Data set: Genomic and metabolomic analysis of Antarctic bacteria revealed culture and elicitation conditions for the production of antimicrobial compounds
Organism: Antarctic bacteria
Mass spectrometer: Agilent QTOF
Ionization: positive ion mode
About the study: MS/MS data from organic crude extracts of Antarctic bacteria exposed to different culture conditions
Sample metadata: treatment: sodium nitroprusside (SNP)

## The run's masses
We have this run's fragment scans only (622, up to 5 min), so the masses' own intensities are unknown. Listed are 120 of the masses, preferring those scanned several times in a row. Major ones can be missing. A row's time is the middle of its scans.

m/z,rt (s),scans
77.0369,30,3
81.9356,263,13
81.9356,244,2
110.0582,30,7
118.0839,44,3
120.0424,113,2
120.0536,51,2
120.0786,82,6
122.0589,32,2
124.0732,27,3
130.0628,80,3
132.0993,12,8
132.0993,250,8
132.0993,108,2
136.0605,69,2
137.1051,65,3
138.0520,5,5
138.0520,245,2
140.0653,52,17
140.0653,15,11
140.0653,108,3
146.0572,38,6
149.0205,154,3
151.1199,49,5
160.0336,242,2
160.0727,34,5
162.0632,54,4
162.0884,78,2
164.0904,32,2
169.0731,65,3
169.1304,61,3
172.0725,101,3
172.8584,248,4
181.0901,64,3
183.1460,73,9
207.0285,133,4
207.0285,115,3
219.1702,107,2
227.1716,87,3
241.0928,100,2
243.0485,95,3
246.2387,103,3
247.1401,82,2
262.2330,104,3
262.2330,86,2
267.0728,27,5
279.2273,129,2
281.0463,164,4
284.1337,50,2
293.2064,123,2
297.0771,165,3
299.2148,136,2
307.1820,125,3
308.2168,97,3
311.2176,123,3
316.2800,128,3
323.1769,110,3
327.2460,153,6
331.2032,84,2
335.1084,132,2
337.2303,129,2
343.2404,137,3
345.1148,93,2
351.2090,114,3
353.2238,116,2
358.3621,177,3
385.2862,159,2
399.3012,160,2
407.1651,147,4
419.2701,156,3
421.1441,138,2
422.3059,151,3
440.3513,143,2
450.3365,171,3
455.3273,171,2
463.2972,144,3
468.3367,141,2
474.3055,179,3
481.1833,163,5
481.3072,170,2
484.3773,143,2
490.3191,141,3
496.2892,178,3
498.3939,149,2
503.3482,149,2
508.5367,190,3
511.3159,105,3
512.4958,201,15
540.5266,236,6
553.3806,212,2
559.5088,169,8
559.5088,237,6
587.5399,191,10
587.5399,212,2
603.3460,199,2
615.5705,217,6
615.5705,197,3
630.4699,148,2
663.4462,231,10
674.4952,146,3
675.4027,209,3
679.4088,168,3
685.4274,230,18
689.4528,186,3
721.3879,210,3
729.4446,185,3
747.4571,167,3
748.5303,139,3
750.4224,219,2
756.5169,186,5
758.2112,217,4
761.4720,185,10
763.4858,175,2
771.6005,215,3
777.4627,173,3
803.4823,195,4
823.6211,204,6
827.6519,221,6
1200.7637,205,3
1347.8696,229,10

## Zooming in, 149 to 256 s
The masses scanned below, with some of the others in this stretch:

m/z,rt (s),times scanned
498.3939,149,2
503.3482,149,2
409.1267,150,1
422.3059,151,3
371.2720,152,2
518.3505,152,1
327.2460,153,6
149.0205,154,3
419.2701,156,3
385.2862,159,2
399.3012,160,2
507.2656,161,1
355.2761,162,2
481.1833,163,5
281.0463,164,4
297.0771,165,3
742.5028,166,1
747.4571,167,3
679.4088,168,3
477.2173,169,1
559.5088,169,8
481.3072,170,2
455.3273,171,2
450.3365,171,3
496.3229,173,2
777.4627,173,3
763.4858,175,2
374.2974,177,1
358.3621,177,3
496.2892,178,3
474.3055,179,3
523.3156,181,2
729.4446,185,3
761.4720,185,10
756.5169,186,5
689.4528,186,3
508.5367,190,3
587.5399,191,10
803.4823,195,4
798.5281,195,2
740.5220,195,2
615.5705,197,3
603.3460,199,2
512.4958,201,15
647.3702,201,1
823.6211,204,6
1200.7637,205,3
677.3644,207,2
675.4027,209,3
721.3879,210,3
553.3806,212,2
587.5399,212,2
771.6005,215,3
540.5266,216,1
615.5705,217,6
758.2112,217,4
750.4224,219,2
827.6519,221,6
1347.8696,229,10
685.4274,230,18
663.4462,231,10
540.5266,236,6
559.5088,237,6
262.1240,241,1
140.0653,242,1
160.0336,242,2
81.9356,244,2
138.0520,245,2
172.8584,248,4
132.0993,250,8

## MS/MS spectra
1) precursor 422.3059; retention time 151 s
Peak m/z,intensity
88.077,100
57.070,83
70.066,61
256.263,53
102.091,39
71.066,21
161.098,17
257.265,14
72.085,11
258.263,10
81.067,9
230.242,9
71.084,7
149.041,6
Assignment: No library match. No formula scored well. Fragments with one fitting formula: 71.084 C5H11+, 70.066 C4H8N+, 57.070 C4H9+.

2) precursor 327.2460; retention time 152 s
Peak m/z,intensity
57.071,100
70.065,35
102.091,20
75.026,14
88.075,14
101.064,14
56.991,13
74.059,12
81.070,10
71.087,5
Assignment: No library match. Formula candidates: C18H35N2OS+, score 0.76. The first would be C18H34N2OS as [M+H]+. Under C18H35N2OS+: assigned product ions: 102.091 C5H12NO+, 88.075 C4H10NO+, 81.070 C6H9+, 75.026 C3H7S+, 74.059 C3H8NO+, 71.087 C5H11+, 70.065 C4H8N+, 57.071 C4H9+.

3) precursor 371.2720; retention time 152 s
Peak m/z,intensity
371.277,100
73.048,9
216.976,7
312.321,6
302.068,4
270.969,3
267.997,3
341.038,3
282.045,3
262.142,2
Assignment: The ion is C19H40NaO5+. This ion alone may not settle the call.

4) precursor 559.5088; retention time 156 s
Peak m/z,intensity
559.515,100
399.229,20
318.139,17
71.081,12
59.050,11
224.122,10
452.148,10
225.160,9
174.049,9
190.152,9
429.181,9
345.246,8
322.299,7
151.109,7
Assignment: Tentative composition C34H68N2NaO2+. This ion alone may not settle the call.

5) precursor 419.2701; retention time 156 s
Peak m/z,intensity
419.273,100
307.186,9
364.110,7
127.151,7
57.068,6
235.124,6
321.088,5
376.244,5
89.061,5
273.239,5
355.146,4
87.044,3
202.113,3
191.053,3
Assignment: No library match. No formula scored well. Fragments with one fitting formula: 87.044 C4H7O2+, 57.068 C4H9+.

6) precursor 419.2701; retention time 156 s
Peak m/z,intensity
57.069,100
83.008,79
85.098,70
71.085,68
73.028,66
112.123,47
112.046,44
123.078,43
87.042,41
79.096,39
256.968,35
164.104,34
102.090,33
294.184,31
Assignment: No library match. No formula scored well. Fragments with one fitting formula: 73.028 C3H5O2+, 71.085 C5H11+, 57.069 C4H9+.

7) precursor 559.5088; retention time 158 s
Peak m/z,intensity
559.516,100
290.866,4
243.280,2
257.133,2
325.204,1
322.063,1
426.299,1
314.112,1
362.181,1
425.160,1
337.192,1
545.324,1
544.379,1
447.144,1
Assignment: The ion is C34H68N2NaO2+. This ion alone may not settle the call.

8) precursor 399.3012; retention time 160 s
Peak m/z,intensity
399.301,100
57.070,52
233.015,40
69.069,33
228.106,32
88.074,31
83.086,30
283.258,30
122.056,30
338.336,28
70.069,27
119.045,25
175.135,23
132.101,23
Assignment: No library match. No formula scored well. Fragments with one fitting formula: 88.074 C4H10NO+, 83.086 C6H11+, 69.069 C5H9+, 57.070 C4H9+.

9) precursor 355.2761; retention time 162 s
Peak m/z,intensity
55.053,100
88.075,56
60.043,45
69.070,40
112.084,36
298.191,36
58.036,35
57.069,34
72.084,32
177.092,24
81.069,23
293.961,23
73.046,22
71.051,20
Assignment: Reads as siloxane background ion. A better scan would help confirm this.

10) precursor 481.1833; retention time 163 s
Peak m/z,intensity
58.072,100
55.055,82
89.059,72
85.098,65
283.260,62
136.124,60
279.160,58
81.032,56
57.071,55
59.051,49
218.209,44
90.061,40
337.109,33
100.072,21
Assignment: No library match. No formula scored well. Fragments with one fitting formula: 89.059 C4H9O2+, 55.055 C4H7+.

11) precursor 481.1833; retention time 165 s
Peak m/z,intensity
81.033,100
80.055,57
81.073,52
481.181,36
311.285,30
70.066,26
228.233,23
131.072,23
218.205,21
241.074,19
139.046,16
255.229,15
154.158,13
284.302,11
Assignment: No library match. No formula scored well. Fragments with one fitting formula: 154.158 C10H20N+, 70.066 C4H8N+.

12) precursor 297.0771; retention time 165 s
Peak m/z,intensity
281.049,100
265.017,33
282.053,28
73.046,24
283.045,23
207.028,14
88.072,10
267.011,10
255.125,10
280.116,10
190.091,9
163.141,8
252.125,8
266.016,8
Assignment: Reads as siloxane background ion. A better scan would help confirm this.

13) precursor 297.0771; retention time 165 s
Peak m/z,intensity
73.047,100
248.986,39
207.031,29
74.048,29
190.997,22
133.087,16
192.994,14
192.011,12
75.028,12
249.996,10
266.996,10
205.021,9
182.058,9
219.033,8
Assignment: Reads as siloxane background ion. A better scan would help confirm this.

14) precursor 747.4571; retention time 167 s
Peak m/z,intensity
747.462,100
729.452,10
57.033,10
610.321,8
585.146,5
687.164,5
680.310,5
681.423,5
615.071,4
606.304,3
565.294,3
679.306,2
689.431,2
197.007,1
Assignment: Tentative composition C40H68NaO11+. A better scan would help confirm this.
Fragment ions:
- 57.033 C3H5O+
- 729.452 C40H66NaO10+ (loss of H2O)
- 747.462 precursor
Ranked candidates for C40H68O11 [M+Na]+:
- Nigericin, COC1CC(CC2CCC(C)C(C(C)C(=O)O)O2)OC2(OC(C)(C3CCC(C)(C4OC(C5OC(O)(CO)C(C)CC5C)CC4C)O3)CC2C)C1C 0.34
- Abierixin, COC1CC(CC(O)CCC(C)C=C(C)C(=O)O)OC2(OC(C)(C3CCC(C)(C4OC(C5OC(O)(CO)C(C)CC5C)CC4C)O3)CC2C)C1C 0.11
- other 0.55

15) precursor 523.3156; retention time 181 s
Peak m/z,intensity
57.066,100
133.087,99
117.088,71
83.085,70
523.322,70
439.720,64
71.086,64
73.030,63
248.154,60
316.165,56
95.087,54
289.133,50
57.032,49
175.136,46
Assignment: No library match. No formula scored well. Fragments with one fitting formula: 95.087 C7H11+, 83.085 C6H11+, 71.086 C5H11+, 57.032 C3H5O+.

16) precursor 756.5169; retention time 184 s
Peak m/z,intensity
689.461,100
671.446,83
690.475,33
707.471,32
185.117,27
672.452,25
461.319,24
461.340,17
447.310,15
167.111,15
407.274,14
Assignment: The ion is C41H74NO11+.
Fragment ions:
- 185.117 C10H17O3+
- 447.310 C27H43O5+
- 671.446 C40H63O8+
- 689.461 C40H65O9+
- 690.475 C36H68NO11+ (loss of C5H6)
- 707.471 C40H67O10+

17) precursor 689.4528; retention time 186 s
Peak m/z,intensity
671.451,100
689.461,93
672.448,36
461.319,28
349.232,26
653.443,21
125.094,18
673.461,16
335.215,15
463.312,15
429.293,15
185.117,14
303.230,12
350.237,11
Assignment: Tentative composition C40H65O9+. A better scan would help confirm this.

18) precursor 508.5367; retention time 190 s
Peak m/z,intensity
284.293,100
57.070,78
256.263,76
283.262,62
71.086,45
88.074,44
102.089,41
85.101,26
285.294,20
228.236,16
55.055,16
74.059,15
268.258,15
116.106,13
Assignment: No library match. No formula scored well. Fragments with one fitting formula: 88.074 C4H10NO+, 85.101 C6H13+, 74.059 C3H8NO+, 71.086 C5H11+, 57.070 C4H9+, 55.055 C4H7+.

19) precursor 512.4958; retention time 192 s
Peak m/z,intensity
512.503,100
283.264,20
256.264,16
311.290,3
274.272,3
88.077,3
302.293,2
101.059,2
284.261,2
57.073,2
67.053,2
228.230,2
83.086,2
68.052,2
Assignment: The ion is C32H66NO3+.
Fragment ions:
- 67.053 C5H7+
- 83.086 C6H11+
- 101.059 C5H9O2+
- 228.230 C14H30NO+
- 256.264 C16H34NO+
- 274.272 C16H36NO2+
- 283.264 C18H35O2+
- 512.503 precursor

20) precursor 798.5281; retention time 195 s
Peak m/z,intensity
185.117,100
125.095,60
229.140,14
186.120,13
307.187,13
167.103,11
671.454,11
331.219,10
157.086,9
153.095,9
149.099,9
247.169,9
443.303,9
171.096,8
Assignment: [M+NH4]+ of C43H72O12; a weak lead is COC(=O)C(C)C1OC(CC2CC(OC)C(C)C3(O2)OC(C)(C2CCC(C)(C4OC(C5OC(O)(COC(C)=O)C(C)CC5C)CC4C)O2)CC3C)CCC1C or something close to it. A better scan would help confirm this.
Fragment ions:
- 125.095 C8H13O+
- 157.086 C8H13O3+
- 185.117 C10H17O3+
- 247.169 C16H23O2+
- 307.187 C18H27O4+
- 671.454 C40H63O8+
Ranked candidates for C43H72O12 [M+NH4]+:
- COC(=O)C(C)C1OC(CC2CC(OC)C(C)C3(O2)OC(C)(C2CCC(C)(C4OC(C5OC(O)(COC(C)=O)C(C)CC5C)CC4C)O2)CC3C)CCC1C 0.28
- other 0.72

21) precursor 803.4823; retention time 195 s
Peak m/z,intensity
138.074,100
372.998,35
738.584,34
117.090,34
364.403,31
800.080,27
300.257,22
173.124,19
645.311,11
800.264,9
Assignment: Appears at about the same time as scan 20, and the two masses fit one molecule, C43H72O12, as [M+NH4]+ there and [M+Na]+ here. So this ion is probably C43H72NaO12+.

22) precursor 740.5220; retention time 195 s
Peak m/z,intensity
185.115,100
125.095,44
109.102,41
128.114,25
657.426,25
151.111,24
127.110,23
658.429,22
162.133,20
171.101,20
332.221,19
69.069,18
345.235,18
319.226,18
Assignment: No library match. No formula scored well. Fragments with one fitting formula: 109.102 C8H13+, 69.069 C5H9+.

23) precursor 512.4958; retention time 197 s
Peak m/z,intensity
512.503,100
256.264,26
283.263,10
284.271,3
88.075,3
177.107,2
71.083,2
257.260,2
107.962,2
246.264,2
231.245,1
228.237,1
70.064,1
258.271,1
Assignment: The ion is C32H66NO3+.
Fragment ions:
- 70.064 C4H8N+
- 88.075 C4H10NO+
- 256.264 C16H34NO+
- 283.263 C18H35O2+
- 512.503 precursor

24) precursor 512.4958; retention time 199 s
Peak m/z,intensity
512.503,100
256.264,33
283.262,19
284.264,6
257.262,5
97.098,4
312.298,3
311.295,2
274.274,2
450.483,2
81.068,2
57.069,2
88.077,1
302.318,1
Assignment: The ion is C32H66NO3+.
Fragment ions:
- 57.069 C4H9+
- 256.264 C16H34NO+
- 274.274 C16H36NO2+
- 283.262 C18H35O2+
- 311.295 C20H39O2+
- 512.503 precursor

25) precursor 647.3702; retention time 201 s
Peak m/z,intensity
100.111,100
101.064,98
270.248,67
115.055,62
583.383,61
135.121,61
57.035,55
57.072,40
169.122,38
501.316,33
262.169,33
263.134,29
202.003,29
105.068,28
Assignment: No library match. No formula scored well. Precursor loses C6H10O4 to 501.316. Fragments with one fitting formula: 100.111 C6H14N+, 57.035 C3H5O+.

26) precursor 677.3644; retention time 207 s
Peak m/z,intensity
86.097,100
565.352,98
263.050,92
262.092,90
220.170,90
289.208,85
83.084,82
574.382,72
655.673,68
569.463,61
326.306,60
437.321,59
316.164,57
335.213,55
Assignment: Tentative composition C41H49N4O5+. A better scan would help confirm this.
Fragment ions:
- 83.084 C6H11+
- 86.097 C5H12N+
- 220.170 C14H22NO+
- 316.164 C17H22N3O3+
- 335.213 C22H27N2O+
- 565.352 C36H45N4O2+
- 574.382 C39H48N3O+

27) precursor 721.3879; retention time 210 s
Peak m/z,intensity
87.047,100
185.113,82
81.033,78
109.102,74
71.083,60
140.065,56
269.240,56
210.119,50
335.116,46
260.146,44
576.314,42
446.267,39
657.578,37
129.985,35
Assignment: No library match. No formula scored well. Fragments with one fitting formula: 109.102 C8H13+.

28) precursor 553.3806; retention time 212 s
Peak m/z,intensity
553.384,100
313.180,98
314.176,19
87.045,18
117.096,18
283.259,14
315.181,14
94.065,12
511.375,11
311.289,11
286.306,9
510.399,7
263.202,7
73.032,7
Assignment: [M+Na]+ of C33H54O5; a weak lead is vitamin e succinate, Cc1c(C)c2c(c(C)c1OC(=O)CCC(=O)O)CCC(C)(CCCC(C)CCCC(C)CCCC(C)C)O2 or something close to it. A better scan would help confirm this.
Fragment ions:
- 87.045 C4H7O2+
- 263.202 C17H27O2+
- 511.375 C31H52NaO4+ (loss of C2H2O)
- 553.384 precursor

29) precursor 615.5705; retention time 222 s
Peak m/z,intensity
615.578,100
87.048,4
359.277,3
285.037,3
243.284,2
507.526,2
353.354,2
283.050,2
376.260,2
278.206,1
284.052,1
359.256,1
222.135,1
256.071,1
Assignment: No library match. No formula scored well.

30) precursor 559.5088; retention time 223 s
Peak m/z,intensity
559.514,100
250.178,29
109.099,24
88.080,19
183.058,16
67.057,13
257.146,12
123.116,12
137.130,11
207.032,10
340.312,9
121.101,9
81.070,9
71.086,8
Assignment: Tentative composition C34H68N2NaO2+. This ion alone may not settle the call.

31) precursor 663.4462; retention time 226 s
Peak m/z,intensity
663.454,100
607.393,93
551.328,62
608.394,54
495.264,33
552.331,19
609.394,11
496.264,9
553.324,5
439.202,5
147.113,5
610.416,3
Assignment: Likely Tris(2,4-di-tert-butylphenyl)phosphate, CC(C)(C)c1ccc(OP(=O)(Oc2ccc(C(C)(C)C)cc2C(C)(C)C)Oc2ccc(C(C)(C)C)cc2C(C)(C)C)c(C(C)(C)C)c1 (C42H63O4P, [M+H]+).
Fragment ions:
- 439.202 C26H32O4P+
- 495.264 C30H40O4P+
- 551.328 C34H48O4P+
- 607.393 C38H56O4P+ (loss of C4H8)
- 663.454 precursor
Ranked candidates for C42H63O4P [M+H]+:
- Tris(2,4-di-tert-butylphenyl)phosphate, CC(C)(C)c1ccc(OP(=O)(Oc2ccc(C(C)(C)C)cc2C(C)(C)C)Oc2ccc(C(C)(C)C)cc2C(C)(C)C)c(C(C)(C)C)c1 0.88
- other 0.12

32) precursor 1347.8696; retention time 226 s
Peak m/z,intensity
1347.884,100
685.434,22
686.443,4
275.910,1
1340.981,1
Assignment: Appears at about the same time as scan 31, and the two masses fit one molecule, C42H63O4P, as [M+H]+ there and [2M+Na]+ here. So this ion is probably C84H126NaO8P2+.

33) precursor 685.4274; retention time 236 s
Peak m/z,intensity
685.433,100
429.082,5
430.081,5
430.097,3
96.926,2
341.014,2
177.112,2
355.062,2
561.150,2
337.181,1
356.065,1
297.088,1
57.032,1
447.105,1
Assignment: Comes out with scan 31, and the two masses fit one molecule, C42H63O4P, as [M+H]+ there and [M+Na]+ here. So this ion is probably C42H63NaO4P+.

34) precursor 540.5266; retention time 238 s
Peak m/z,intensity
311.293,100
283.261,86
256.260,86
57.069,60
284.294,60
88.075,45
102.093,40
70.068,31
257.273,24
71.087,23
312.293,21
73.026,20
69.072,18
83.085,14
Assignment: The ion is C34H70NO3+.
Fragment ions:
- 57.069 C4H9+
- 71.087 C5H11+
- 83.085 C6H11+
- 88.075 C4H10NO+
- 256.260 C16H34NO+
- 283.261 C18H35O2+
- 284.294 C18H38NO+
- 311.293 C20H39O2+

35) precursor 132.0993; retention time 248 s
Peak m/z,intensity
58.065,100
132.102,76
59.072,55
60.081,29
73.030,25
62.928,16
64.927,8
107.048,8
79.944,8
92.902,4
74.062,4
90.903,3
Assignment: Likely formula C6H13NO2 ([M+H]+, ion C6H14NO2+).
Fragment ions:
- 58.065 C3H8N+ (loss of C3H6O2)
- 60.081 C3H10N+ (loss of C3H4O2)
- 132.102 precursor
Ranked candidates for C6H13NO2 [M+H]+:
- Alanine betaine, CC(C(=O)[O-])[N+](C)(C)C 0.11
- other 0.89

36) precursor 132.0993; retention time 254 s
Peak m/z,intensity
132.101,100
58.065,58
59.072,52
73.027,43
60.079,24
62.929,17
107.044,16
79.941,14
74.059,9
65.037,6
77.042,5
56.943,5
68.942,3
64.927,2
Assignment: Likely formula C6H13NO2 ([M+H]+, ion C6H14NO2+).
Fragment ions:
- 58.065 C3H8N+ (loss of C3H6O2)
- 60.079 C3H10N+ (loss of C3H4O2)
- 65.037 C5H5+
- 73.027 C3H5O2+ (loss of C3H9N)
- 74.059 C3H8NO+ (loss of C3H6O)
- 132.101 precursor
Ranked candidates for C6H13NO2 [M+H]+:
- Alanine betaine, CC(C(=O)[O-])[N+](C)(C)C 0.11
- other 0.89

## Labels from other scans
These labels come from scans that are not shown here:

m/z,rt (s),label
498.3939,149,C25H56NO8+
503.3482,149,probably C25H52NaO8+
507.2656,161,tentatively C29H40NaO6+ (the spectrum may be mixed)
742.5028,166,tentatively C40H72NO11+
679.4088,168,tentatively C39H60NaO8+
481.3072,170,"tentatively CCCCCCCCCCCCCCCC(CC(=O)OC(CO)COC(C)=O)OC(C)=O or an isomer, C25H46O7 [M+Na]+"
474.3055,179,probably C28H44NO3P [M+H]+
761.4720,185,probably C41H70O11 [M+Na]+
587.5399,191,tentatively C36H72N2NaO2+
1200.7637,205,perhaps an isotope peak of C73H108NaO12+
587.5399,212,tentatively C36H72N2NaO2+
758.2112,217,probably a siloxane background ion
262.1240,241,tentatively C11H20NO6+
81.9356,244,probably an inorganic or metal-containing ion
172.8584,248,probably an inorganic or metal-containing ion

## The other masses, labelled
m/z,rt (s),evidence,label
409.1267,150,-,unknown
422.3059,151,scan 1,unknown
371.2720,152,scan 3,probably C19H40NaO5+
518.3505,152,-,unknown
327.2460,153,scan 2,unknown
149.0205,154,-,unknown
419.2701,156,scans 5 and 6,unknown
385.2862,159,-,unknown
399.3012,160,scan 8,unknown
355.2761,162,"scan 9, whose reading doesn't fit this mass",unknown
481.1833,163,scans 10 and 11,unknown
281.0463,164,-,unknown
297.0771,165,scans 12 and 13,probably a siloxane background ion
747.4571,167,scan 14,tentatively C40H68NaO11+
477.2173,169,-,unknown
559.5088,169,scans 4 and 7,tentatively C34H68N2NaO2+
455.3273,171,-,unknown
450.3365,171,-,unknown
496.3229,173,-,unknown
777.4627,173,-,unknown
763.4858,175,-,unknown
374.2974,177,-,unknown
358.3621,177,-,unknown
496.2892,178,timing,probably [M+Na]+ of the molecule that gives 474.3055 (C28H44NO3P)
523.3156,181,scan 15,unknown
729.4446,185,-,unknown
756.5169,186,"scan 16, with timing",probably [M+NH4]+ of the molecule that gives 761.4720 (C41H70O11)
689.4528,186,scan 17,tentatively C40H65O9+
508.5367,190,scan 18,unknown
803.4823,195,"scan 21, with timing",probably [M+Na]+ of the molecule that gives 798.5281 (C43H72O12)
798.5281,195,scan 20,"tentatively COC(=O)C(C)C1OC(CC2CC(OC)C(C)C3(O2)OC(C)(C2CCC(C)(C4OC(C5OC(O)(COC(C)=O)C(C)CC5C)CC4C)O2)CC3C)CCC1C or an isomer, C43H72O12 [M+NH4]+"
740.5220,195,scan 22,unknown
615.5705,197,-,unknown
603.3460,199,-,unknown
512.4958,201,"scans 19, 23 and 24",C32H66NO3+
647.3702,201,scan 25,unknown
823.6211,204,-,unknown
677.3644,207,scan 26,tentatively C41H49N4O5+
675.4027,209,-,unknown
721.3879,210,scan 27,unknown
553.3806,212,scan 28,"tentatively vitamin e succinate or an isomer, C33H54O5 [M+Na]+"
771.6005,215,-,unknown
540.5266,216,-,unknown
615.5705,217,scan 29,unknown
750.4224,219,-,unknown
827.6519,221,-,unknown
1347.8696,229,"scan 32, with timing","probably [2M+Na]+ of the molecule that gives 663.4462 (likely Tris(2,4-di-tert-butylphenyl)phosphate), usually a lab contaminant"
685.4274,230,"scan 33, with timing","probably [M+Na]+ of the molecule that gives 663.4462 (likely Tris(2,4-di-tert-butylphenyl)phosphate), usually a lab contaminant"
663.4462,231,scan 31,"likely Tris(2,4-di-tert-butylphenyl)phosphate, C42H63O4P [M+H]+, usually a lab contaminant"
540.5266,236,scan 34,C34H70NO3+
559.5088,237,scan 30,tentatively C34H68N2NaO2+
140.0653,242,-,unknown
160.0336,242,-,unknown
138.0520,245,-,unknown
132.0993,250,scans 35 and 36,probably C6H13NO2 [M+H]+

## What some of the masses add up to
- At 179 s, 2 masses probably come from one molecule, C28H44NO3P: 474.3055 [M+H]+ and 496.2892 [M+Na]+.
- At 185 s, 2 masses probably come from one molecule, C41H70O11: 761.4720 [M+Na]+ and 756.5169 [M+NH4]+.
- At 195 s, 2 masses probably come from one molecule, tentatively COC(=O)C(C)C1OC(CC2CC(OC)C(C)C3(O2)OC(C)(C2CCC(C)(C4OC(C5OC(O)(COC(C)=O)C(C)CC5C)CC4C)O2)CC3C)CCC1C or an isomer (C43H72O12): 798.5281 [M+NH4]+ and 803.4823 [M+Na]+.
- At 231 s, 3 masses probably come from one molecule, likely Tris(2,4-di-tert-butylphenyl)phosphate (C42H63O4P), usually a lab contaminant: 663.4462 [M+H]+, 685.4274 [M+Na]+ and 1347.8696 [2M+Na]+.